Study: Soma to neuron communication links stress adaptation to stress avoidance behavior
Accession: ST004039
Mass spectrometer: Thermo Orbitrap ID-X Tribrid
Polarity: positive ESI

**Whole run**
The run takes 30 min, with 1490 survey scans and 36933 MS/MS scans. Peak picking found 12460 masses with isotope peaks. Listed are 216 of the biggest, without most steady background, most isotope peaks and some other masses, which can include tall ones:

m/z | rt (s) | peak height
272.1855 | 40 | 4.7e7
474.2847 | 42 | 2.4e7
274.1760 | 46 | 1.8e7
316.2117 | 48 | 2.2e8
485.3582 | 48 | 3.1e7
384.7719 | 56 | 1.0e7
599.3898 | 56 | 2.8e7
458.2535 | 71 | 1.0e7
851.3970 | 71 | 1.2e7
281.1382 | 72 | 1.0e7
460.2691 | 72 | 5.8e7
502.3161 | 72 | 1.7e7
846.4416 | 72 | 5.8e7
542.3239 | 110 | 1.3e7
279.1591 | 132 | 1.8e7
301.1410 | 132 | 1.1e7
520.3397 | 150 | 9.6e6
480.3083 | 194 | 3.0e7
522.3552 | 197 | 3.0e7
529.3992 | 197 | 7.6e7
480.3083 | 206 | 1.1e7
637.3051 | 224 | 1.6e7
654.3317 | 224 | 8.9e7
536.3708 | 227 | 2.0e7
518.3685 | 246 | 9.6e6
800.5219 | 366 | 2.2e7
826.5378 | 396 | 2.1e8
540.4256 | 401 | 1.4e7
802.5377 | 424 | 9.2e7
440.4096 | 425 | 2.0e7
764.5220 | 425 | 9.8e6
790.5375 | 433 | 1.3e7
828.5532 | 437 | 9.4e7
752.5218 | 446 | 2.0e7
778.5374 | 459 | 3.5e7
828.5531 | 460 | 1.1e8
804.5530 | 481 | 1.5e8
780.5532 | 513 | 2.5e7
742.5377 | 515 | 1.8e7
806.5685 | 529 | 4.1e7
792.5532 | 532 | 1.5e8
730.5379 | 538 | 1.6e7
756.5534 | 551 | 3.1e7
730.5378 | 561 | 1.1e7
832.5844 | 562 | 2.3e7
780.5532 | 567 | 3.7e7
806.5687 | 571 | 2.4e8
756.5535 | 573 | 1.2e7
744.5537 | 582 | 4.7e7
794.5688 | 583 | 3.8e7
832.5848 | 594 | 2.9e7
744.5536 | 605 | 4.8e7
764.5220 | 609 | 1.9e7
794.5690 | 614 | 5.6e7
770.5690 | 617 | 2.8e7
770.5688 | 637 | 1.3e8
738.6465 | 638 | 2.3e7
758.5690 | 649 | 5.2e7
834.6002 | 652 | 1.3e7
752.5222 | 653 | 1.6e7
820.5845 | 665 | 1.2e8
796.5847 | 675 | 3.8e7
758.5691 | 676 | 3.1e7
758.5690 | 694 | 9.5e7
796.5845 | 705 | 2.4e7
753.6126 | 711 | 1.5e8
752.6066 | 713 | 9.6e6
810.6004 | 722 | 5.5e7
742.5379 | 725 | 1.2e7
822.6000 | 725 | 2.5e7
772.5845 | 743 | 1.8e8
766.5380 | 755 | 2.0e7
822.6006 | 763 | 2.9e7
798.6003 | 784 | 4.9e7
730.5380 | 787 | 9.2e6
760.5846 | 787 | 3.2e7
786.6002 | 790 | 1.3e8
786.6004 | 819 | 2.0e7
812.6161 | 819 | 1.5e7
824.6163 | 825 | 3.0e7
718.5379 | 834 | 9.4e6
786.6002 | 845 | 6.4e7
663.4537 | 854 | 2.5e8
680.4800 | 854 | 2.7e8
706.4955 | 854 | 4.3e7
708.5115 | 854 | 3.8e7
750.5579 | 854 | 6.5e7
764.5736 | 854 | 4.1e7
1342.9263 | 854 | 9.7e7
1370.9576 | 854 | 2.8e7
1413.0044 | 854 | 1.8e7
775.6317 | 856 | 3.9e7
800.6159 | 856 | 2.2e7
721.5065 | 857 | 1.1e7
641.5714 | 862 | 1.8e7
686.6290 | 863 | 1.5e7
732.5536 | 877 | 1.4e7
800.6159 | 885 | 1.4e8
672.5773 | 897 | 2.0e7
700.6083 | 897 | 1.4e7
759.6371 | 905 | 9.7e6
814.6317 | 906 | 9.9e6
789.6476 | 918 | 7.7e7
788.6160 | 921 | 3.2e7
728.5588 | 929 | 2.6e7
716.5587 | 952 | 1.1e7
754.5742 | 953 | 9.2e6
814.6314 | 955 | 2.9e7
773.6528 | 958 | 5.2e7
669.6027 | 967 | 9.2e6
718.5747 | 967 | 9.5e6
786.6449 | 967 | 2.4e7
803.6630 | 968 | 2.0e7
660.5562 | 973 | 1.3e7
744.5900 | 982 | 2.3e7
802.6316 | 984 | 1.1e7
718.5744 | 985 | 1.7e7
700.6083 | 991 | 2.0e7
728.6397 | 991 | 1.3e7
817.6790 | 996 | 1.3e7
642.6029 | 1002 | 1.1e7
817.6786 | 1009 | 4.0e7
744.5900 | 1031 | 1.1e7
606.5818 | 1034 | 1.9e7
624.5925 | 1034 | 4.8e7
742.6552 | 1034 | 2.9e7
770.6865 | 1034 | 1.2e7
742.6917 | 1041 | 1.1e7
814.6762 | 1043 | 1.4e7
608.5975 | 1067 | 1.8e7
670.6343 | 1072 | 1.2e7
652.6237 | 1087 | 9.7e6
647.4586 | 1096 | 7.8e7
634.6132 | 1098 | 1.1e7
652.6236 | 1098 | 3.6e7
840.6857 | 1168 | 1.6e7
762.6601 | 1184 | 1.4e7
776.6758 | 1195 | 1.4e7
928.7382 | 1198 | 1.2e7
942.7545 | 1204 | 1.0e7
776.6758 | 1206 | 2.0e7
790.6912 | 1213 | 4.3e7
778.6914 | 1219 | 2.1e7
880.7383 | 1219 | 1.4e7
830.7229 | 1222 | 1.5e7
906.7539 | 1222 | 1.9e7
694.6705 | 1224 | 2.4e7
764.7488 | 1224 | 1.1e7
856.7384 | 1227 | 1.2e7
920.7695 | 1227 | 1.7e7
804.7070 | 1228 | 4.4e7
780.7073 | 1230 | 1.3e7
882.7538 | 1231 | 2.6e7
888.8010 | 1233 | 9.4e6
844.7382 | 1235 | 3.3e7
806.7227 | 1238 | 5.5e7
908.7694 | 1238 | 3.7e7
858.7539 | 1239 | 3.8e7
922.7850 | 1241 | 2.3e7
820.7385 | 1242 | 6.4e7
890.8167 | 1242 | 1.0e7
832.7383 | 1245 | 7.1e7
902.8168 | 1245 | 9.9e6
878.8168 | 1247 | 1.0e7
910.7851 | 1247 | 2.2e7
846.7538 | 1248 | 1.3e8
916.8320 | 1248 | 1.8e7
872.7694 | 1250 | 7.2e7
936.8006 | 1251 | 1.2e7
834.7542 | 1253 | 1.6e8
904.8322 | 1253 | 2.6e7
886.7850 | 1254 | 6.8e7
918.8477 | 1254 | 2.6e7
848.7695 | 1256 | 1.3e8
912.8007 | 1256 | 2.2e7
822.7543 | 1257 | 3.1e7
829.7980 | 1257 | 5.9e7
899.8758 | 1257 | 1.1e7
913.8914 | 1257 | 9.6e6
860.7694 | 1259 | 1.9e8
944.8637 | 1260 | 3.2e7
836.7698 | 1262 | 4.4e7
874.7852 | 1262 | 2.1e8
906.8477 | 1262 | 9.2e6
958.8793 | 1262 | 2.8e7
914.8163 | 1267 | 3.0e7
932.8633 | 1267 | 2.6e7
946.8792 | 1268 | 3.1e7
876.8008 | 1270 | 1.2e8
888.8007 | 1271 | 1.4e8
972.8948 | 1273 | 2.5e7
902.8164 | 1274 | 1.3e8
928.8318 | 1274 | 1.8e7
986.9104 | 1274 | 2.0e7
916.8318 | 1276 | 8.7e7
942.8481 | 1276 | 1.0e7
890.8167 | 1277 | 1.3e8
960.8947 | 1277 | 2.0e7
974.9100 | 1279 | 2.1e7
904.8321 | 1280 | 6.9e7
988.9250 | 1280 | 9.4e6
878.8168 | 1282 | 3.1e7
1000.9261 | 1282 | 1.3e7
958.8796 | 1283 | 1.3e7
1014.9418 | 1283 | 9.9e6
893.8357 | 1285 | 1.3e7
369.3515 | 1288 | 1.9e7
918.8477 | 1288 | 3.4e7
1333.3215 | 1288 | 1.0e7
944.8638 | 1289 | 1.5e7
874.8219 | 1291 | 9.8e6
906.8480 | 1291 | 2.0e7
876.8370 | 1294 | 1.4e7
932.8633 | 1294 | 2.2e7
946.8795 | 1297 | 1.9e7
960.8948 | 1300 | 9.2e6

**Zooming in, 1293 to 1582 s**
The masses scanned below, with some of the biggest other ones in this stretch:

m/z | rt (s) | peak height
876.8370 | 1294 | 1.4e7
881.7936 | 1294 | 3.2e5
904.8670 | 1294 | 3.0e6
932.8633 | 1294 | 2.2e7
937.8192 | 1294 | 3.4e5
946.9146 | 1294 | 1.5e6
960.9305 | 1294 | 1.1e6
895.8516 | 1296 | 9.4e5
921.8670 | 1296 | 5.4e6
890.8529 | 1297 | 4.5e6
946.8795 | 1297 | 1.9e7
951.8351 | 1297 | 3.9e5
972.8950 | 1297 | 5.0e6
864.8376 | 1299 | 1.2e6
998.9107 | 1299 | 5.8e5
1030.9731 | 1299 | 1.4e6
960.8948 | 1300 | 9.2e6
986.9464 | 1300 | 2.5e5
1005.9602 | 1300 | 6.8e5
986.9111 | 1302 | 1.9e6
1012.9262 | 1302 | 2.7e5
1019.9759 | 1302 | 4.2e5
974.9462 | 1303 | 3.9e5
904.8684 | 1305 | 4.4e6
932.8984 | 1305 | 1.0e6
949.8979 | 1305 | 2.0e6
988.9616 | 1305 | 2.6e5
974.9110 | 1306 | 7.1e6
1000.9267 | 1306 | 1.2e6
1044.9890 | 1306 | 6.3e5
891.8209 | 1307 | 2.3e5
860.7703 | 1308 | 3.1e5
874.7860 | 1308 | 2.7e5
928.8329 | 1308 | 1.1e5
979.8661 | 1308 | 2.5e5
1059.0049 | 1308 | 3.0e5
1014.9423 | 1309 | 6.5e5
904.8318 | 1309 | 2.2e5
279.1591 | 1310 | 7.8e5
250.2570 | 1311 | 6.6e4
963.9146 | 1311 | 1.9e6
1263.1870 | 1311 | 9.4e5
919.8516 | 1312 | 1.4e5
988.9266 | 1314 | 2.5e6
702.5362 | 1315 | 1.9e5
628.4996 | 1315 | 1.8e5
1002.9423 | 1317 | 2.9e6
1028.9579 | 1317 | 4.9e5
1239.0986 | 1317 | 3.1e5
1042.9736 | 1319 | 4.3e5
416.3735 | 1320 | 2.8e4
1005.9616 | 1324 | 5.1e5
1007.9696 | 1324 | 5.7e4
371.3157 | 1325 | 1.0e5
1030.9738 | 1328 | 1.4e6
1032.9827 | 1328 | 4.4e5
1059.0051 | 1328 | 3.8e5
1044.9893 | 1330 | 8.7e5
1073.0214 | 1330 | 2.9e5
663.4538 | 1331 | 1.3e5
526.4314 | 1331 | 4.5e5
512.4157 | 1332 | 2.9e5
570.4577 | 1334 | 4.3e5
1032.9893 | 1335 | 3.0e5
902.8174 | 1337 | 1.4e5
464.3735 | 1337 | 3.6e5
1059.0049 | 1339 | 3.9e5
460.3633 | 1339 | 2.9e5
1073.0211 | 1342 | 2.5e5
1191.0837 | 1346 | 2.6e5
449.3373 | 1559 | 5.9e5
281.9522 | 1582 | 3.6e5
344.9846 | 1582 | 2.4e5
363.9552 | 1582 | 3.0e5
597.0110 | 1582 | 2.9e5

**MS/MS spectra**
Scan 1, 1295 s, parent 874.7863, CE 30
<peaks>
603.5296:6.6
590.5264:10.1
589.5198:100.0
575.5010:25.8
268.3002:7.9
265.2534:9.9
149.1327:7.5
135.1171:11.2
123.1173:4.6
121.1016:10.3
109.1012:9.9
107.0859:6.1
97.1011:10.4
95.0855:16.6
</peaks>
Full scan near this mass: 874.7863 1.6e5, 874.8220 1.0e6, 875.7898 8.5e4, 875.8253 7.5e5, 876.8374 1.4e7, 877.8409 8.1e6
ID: Best ion formula, uncertain: C55H104NO6+.
Peaks:
95.0855 C7H11+
97.1011 C7H13+
107.0859 C8H11+
109.1012 C8H13+
121.1016 C9H13+
123.1173 C9H15+
135.1171 C10H15+
149.1327 C11H17+
268.3002 C18H38N+
575.5010 C37H67O4+
589.5198 C38H69O4+
590.5264 C38H70O4+•

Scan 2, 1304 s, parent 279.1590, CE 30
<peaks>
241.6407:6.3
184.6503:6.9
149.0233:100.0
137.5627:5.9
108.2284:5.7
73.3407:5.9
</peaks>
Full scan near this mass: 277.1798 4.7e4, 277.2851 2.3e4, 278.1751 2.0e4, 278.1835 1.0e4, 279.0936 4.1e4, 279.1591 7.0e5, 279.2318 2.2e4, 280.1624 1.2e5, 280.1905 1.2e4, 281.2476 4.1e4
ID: Ion formula C16H23O4+; adduct and structure open. A better scan would help confirm this. (p = 0.98).
Peaks:
149.0233 C8H5O3+
Structure candidates for C16H22O4 [M+H]+, most likely first:
Dibutyl phthalate, CCCCOC(=O)c1ccccc1C(=O)OCCCC, p=0.23
Diisobutyl phthalate, CC(C)COC(=O)c1ccccc1C(=O)OCC(C)C, p=0.04
Octyl hydrogen phthalate, CCCCCCCCOC(=O)c1ccccc1C(=O)O, p=0.04
none of these, p=0.69

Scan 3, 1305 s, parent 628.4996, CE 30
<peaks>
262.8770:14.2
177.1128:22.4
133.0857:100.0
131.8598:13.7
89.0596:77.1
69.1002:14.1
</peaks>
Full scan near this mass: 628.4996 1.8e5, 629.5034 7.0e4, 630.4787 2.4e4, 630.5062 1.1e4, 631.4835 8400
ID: [M+NH4]+ of C32H66O10; a weak lead is CCCCCCCCCCCCCCOCCOCCOCCOCCOCCOCCOCCOCCOCCO or something close to it. (p = 0.64). Class: Organooxygen compounds.
Peaks:
89.0596 C4H9O2+
133.0857 C6H13O3+
177.1128 C8H17O4+

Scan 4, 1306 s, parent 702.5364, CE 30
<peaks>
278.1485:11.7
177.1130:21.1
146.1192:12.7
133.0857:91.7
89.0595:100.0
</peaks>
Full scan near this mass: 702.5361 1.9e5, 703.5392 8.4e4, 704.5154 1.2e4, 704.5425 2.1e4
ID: Ion C35H76NO12+, likely [M+NH4]+ of C35H72O12; structure open. (p = 0.81). Class: Organooxygen compounds.
Peaks:
89.0595 C4H9O2+
133.0857 C6H13O3+
Structure candidates for C35H72O12 [M+NH4]+, most likely first:
CCCCCCCCCCCCCOCCOCCOCCOCCOCCOCCOCCOCCOCCOCCOCCO, p=0.49
CC(C)CCCCCCCCCCOCCOCCOCCOCCOCCOCCOCCOCCOCCOCCOCCO, p=0.03
none of these, p=0.48

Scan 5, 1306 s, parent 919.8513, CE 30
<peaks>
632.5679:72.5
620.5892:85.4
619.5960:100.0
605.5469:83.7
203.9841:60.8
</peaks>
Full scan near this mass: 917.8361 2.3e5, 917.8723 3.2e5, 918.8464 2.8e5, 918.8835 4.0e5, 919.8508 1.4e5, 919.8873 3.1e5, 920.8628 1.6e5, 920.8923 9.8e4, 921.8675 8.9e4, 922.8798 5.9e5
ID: Best ion formula, uncertain: C58H112NO6+. What was isolated is the M+1 isotope of that ion. The spectrum may be mixed.

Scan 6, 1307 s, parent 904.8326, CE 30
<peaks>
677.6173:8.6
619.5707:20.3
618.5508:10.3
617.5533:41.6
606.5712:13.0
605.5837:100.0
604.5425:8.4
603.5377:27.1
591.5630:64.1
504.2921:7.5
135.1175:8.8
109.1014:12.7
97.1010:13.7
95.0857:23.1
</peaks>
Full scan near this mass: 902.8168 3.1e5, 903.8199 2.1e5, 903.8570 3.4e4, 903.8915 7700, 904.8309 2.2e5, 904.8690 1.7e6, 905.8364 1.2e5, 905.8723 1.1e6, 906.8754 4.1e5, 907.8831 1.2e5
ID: Best ion formula, uncertain: C57H110NO6+. A better scan would help confirm this. The spectrum may be mixed.

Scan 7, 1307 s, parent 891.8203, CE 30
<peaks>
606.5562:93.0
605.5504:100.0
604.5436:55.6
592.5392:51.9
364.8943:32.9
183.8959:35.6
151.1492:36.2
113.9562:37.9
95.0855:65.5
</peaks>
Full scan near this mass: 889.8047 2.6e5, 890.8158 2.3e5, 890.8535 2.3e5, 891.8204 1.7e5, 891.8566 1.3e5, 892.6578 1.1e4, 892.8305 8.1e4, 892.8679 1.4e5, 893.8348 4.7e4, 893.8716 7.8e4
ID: Best ion formula, uncertain: C56H108NO6+.

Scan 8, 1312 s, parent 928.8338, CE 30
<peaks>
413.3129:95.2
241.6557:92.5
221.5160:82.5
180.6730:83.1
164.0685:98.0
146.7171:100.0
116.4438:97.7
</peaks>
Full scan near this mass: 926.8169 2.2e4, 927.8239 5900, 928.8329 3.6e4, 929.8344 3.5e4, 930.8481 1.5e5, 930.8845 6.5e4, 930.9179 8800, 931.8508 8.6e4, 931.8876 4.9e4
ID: Best ion formula, uncertain: C59H110NO6+. A better scan would help confirm this. Some main peaks are unassigned, so the spectrum may be mixed.

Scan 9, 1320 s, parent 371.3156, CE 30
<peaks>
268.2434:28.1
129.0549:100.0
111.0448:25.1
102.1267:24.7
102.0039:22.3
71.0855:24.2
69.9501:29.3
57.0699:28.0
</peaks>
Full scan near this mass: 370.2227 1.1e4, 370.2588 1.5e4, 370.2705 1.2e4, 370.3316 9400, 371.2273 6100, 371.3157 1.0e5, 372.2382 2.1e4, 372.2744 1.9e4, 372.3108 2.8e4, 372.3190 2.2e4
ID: Ion formula C22H43O4+; adduct and structure open. (p = 0.91).
Peaks:
57.0699 C4H9+
71.0855 C5H11+
111.0448 C6H7O2+
129.0549 C6H9O3+

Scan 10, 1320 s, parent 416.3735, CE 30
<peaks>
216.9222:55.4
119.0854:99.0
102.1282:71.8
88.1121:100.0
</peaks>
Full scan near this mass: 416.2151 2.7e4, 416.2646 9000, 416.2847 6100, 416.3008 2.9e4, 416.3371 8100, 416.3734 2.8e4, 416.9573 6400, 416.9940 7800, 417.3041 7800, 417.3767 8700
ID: Ion formula C24H50NO4+; adduct and structure open. (p = 0.92).
Peaks:
88.1121 C5H14N+
102.1282 C6H16N+
119.0854 C9H11+
Structure candidates for C24H46O4 [M+NH4]+, most likely first:
Dilauroyl peroxide, CCCCCCCCCCCC(=O)OOC(=O)CCCCCCCCCCC, p=0.25
none of these, p=0.75

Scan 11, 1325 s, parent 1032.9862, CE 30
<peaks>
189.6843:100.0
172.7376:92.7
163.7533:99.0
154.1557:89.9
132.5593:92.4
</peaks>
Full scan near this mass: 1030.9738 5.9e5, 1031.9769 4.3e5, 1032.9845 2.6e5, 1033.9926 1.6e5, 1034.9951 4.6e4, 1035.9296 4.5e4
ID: Ion formula C66H130NO6+; adduct and structure open. A better scan would help confirm this. Some main peaks are unassigned, so the spectrum may be mixed.

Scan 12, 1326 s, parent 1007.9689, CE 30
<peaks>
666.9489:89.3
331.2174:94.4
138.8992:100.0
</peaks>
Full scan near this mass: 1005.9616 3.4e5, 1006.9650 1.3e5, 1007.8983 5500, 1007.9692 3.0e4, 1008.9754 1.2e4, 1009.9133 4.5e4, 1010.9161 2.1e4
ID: Ion formula C63H127N2O6+; adduct and structure open. This ion alone may not settle the call.

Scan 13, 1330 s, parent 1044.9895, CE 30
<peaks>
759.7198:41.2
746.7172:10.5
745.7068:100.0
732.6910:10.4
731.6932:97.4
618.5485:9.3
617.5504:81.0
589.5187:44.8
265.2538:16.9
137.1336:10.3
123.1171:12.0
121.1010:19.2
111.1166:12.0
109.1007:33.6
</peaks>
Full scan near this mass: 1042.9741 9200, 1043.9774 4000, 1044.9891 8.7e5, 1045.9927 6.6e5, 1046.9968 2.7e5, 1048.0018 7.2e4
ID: Ion C67H130NO6+, likely [M+NH4]+ of C67H126O6; structure open. (p = 0.99). Class: Glycerolipids.
Peaks:
109.1007 C8H13+
111.1166 C8H15+
121.1010 C9H13+
123.1171 C9H15+
589.5187 C38H69O4+
617.5504 C40H73O4+
745.7068 C49H93O4+
759.7198 C50H95O4+

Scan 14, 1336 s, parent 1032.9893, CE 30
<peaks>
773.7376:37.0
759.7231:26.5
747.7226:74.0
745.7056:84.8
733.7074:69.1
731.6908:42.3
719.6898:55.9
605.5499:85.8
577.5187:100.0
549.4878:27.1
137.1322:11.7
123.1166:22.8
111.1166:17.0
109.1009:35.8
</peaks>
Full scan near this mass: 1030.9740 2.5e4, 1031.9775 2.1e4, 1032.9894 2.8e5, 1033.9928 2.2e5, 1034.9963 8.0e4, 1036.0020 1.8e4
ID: Ion C66H130NO6+, likely [M+NH4]+ of C66H126O6; structure open. (p = 0.96).
Peaks:
109.1009 C8H13+
111.1166 C8H15+
123.1166 C9H15+
137.1322 C10H17+
577.5187 C37H69O4+
605.5499 C39H73O4+
719.6898 C47H91O4+
731.6908 C48H91O4+
733.7074 C48H93O4+
745.7056 C49H93O4+
747.7226 C49H95O4+
759.7231 C50H95O4+
773.7376 C51H97O4+

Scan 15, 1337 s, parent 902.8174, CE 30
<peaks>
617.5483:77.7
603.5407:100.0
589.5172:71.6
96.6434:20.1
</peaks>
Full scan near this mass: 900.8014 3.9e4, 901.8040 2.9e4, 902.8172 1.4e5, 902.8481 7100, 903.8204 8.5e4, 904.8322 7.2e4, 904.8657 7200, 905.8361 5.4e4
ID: Ion formula C57H108NO6+; adduct and structure open. (p = 0.98). Class: Glycerolipids.
Peaks:
589.5172 C38H69O4+
617.5483 C40H73O4+

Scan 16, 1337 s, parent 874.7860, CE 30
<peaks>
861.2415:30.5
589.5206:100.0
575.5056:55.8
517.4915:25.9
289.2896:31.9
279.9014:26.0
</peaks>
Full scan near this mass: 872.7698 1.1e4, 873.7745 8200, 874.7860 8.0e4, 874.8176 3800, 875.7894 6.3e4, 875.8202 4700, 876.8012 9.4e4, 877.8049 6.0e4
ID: Level 3: TG 52:3 | C55H100O6 | [M+NH4]+.

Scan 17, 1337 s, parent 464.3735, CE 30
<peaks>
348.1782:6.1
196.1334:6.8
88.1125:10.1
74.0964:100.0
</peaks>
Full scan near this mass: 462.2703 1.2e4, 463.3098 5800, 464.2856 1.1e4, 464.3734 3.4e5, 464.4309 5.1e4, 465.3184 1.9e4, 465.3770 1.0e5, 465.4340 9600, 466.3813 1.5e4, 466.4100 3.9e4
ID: Ion formula C28H50NO4+; adduct and structure open. (p = 0.92).
Peaks:
74.0964 C4H12N+
88.1125 C5H14N+
196.1334 C11H18NO2+

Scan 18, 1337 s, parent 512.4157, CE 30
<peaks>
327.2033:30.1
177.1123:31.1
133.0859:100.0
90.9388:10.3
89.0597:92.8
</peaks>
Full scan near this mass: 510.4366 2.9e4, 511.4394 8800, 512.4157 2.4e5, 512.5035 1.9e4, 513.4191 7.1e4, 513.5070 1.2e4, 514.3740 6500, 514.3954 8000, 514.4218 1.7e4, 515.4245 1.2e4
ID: Ion C26H58NO8+, likely [M+NH4]+ of C26H54O8; structure open. (p = 0.96). Class: Organooxygen compounds.
Peaks:
89.0597 C4H9O2+
133.0859 C6H13O3+
177.1123 C8H17O4+

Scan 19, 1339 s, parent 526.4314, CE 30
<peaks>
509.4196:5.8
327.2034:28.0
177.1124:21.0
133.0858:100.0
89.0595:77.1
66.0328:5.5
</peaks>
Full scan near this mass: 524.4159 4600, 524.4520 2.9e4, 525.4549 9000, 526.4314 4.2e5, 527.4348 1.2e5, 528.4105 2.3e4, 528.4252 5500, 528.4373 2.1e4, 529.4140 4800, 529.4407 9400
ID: Ion C27H60NO8+, likely [M+NH4]+ of C27H56O8; structure open. (p = 0.98). Class: Organooxygen compounds.
Structure candidates for C27H56O8 [M+NH4]+, most likely first:
CCCCCCCCCCCCCOCCOCCOCCOCCOCCOCCOCCO, p=0.19
CCCCCCCCCCCC(C)OCCOCCOCCOCCOCCOCCOCCO (in silico), p=0.10
none of these, p=0.71

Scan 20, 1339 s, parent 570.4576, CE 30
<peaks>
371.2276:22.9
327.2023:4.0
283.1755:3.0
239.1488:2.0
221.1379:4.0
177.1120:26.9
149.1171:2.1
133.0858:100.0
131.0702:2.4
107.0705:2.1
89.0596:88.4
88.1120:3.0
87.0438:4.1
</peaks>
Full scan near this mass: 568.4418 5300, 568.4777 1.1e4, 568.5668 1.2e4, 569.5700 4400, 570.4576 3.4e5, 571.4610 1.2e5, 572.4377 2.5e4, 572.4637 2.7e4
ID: Ion C29H64NO9+, likely [M+NH4]+ of C29H60O9; structure open. (p = 0.96).
Peaks:
87.0438 C4H7O2+
89.0596 C4H9O2+
133.0858 C6H13O3+
177.1120 C8H17O4+
371.2276 C16H35O9+
Structure candidates for C29H60O9 [M+NH4]+, most likely first:
CCCCCCCCCCCC(C)OCCOCCOCCOCCOCCOCCOCCOCCO, p=0.26
CCCCCCCCCCCCCOCCOCCOCCOCCOCCOCCOCCOCCO, p=0.14
CCCCCCCCCCC(CC)OCCOCCOCCOCCOCCOCCOCCOCCO (in silico), p=0.04
CCCCCCC(CCCCCC)OCCOCCOCCOCCOCCOCCOCCOCCO (in silico), p=0.03
none of these, p=0.53

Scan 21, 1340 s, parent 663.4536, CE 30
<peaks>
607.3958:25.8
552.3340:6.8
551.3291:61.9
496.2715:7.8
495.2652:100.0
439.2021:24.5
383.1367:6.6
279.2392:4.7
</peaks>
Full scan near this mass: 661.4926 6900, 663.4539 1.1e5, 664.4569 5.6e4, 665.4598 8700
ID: [M+H]+, C42H63O4P, CC(C)(C)c1ccc(OP(=O)(Oc2ccc(C(C)(C)C)cc2C(C)(C)C)Oc2ccc(C(C)(C)C)cc2C(C)(C)C)c(C(C)(C)C)c1, Tris(2,4-di-tert-butylphenyl)phosphate [level 2] No standard was run, so an isomer is possible. Class: Organic phosphoric acids and derivatives.
Peaks:
439.2021 C26H32O4P+
495.2652 C30H40O4P+
551.3291 C34H48O4P+

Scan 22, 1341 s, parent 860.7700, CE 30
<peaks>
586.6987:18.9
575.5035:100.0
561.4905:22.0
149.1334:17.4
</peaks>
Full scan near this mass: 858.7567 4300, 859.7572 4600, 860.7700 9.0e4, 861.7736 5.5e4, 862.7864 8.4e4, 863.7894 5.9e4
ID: Ion C54H102NO6+, likely [M+NH4]+ of C54H98O6; structure open. (p = 0.95). Class: Glycerolipids.
Peaks:
575.5035 C37H67O4+

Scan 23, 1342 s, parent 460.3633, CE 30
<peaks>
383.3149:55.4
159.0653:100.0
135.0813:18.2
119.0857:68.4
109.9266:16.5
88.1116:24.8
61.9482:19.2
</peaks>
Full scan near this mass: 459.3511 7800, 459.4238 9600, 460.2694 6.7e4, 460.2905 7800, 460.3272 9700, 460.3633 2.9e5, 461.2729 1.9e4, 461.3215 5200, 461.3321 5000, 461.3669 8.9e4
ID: Ion formula C25H50NO6+; adduct and structure open. (p = 0.99). Class: Glycerolipids.
Peaks:
119.0857 C9H11+
159.0653 C7H11O4+
383.3149 C23H43O4+ (C2H7NO2 lost)

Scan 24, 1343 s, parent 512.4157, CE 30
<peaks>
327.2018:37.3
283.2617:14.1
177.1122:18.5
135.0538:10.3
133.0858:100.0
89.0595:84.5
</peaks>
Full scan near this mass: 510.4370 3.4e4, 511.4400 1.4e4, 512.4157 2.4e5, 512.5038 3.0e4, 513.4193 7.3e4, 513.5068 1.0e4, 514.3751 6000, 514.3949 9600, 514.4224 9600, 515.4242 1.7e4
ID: Ion C26H58NO8+, likely [M+NH4]+ of C26H54O8; structure open. (p = 0.96). Class: Organooxygen compounds.
Peaks:
89.0595 C4H9O2+
133.0858 C6H13O3+
177.1122 C8H17O4+

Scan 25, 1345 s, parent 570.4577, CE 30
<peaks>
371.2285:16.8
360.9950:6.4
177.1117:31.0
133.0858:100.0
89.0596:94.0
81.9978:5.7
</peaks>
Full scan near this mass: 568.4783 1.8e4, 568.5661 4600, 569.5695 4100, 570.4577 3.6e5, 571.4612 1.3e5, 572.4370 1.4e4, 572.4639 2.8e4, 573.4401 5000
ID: Ion C29H64NO9+, likely [M+NH4]+ of C29H60O9; structure open. (p = 0.95). Class: Organooxygen compounds.
Peaks:
89.0596 C4H9O2+
133.0858 C6H13O3+
177.1117 C8H17O4+
Structure candidates for C29H60O9 [M+NH4]+, most likely first:
CCCCCCCCCCCC(C)OCCOCCOCCOCCOCCOCCOCCOCCO, p=0.26
CCCCCCCCCCCCCOCCOCCOCCOCCOCCOCCOCCOCCO, p=0.14
CCCCCCCCCCC(CC)OCCOCCOCCOCCOCCOCCOCCOCCO (in silico), p=0.04
CCCCCCC(CCCCCC)OCCOCCOCCOCCOCCOCCOCCOCCO (in silico), p=0.03
none of these, p=0.53

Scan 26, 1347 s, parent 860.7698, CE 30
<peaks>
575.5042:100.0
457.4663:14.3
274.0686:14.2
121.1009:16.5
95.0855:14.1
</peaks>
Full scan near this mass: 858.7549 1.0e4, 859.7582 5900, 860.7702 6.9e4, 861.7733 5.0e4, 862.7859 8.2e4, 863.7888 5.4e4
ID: Level 3: TG 51:3 | C54H98O6 | [M+NH4]+.
Peaks:
95.0855 C7H11+
121.1009 C9H13+

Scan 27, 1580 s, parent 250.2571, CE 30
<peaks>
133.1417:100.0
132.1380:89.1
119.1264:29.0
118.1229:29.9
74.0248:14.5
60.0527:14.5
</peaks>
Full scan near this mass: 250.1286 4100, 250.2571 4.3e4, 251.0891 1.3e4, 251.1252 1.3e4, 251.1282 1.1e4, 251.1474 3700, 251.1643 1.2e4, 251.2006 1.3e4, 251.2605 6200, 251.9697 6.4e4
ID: Formula: undetermined. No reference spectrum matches.

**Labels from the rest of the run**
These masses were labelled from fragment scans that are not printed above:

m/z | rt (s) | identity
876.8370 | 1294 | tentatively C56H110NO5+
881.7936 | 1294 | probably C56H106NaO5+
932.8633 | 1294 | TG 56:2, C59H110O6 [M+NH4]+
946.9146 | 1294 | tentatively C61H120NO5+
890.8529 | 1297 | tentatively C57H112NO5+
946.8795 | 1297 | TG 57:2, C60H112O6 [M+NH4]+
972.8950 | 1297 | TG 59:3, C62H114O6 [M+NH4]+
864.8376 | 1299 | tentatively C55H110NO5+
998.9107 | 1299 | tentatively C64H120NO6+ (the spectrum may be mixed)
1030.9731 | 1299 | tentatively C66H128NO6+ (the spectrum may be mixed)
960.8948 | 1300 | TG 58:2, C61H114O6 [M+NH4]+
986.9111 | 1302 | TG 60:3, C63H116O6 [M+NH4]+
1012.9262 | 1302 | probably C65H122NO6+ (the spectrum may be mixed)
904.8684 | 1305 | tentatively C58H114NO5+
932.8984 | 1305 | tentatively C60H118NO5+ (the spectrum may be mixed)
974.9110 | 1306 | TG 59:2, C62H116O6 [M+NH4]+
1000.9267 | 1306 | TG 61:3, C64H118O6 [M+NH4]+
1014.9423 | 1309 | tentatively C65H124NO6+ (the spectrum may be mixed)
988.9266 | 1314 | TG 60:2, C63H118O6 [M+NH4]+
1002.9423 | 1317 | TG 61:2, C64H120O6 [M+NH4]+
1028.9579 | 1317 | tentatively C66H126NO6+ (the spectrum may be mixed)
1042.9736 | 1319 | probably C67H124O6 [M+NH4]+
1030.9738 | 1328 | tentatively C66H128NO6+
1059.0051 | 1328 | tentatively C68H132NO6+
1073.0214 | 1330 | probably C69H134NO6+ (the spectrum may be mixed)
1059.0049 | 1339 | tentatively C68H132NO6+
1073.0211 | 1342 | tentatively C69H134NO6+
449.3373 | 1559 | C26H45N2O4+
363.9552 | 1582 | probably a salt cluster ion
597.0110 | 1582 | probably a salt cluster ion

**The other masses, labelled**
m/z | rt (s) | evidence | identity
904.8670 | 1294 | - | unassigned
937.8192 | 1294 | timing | probably [M+Na]+ of the molecule that gives 932.8633 (TG 56:2)
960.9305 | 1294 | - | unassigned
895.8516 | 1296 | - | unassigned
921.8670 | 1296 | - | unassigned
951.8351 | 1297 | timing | probably [M+Na]+ of the molecule that gives 946.8795 (TG 57:2)
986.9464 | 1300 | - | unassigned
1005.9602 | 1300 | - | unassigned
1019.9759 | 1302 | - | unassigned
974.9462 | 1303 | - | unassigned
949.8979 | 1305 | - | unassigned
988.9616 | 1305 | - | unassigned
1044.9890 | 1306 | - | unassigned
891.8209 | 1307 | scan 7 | perhaps an isotope peak of C56H108NO6+
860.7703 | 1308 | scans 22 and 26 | TG 51:3, C54H98O6 [M+NH4]+
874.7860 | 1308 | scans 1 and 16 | TG 52:3, C55H100O6 [M+NH4]+
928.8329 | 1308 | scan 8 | tentatively C59H110NO6+ (the spectrum may be mixed)
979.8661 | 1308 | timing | probably [M+Na]+ of the molecule that gives 974.9110 (TG 59:2)
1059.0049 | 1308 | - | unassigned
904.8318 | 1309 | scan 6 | tentatively C57H110NO6+ (the spectrum may be mixed)
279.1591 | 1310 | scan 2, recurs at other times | probably C16H23O4+ (perhaps background, or a peak's tail)
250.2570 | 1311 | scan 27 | unassigned
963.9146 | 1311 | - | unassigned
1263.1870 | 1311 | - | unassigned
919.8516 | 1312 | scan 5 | perhaps an isotope peak of C58H112NO6+
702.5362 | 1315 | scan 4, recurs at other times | probably C35H72O12 [M+NH4]+ (perhaps background, or a peak's tail)
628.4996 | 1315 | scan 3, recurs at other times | tentatively CCCCCCCCCCCCCCOCCOCCOCCOCCOCCOCCOCCOCCOCCO or an isomer, C32H66O10 [M+NH4]+, usually a lab contaminant (perhaps background, or a peak's tail)
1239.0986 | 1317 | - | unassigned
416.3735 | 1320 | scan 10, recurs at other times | C24H50NO4+ (perhaps background, or a peak's tail)
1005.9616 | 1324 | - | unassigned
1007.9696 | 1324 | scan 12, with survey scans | probably an isotope peak of 1005.9616, and not the ion that its scan alone suggests
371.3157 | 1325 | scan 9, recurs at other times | C22H43O4+ (perhaps background, or a peak's tail)
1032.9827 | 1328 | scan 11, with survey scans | probably an isotope peak of 1030.9738, and not the ion that its scan alone suggests
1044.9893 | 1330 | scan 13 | probably C67H126O6 [M+NH4]+
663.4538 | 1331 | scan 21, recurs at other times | putatively Tris(2,4-di-tert-butylphenyl)phosphate, C42H63O4P [M+H]+, usually a lab contaminant (perhaps background, or a peak's tail)
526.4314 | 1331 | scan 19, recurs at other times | probably C27H56O8 [M+NH4]+ (perhaps background, or a peak's tail)
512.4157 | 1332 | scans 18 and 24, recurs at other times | probably C26H54O8 [M+NH4]+ (perhaps background, or a peak's tail)
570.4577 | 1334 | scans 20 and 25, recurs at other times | probably C29H60O9 [M+NH4]+ (perhaps background, or a peak's tail)
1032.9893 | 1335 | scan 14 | probably C66H126O6 [M+NH4]+
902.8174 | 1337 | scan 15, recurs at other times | C57H108NO6+ (perhaps background, or a peak's tail)
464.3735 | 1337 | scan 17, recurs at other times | C28H50NO4+ (perhaps background, or a peak's tail)
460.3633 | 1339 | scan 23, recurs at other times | C25H50NO6+ (perhaps background, or a peak's tail)
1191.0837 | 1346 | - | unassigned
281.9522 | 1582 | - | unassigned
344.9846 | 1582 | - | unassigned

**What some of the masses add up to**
- At 1294 s, 2 masses probably come from one molecule, TG 56:2 (C59H110O6): 932.8633 [M+NH4]+ and 937.8192 [M+Na]+.
- At 1297 s, 2 masses probably come from one molecule, TG 57:2 (C60H112O6): 946.8795 [M+NH4]+ and 951.8351 [M+Na]+.
- At 1306 s, 2 masses probably come from one molecule, TG 59:2 (C62H116O6): 974.9110 [M+NH4]+ and 979.8661 [M+Na]+.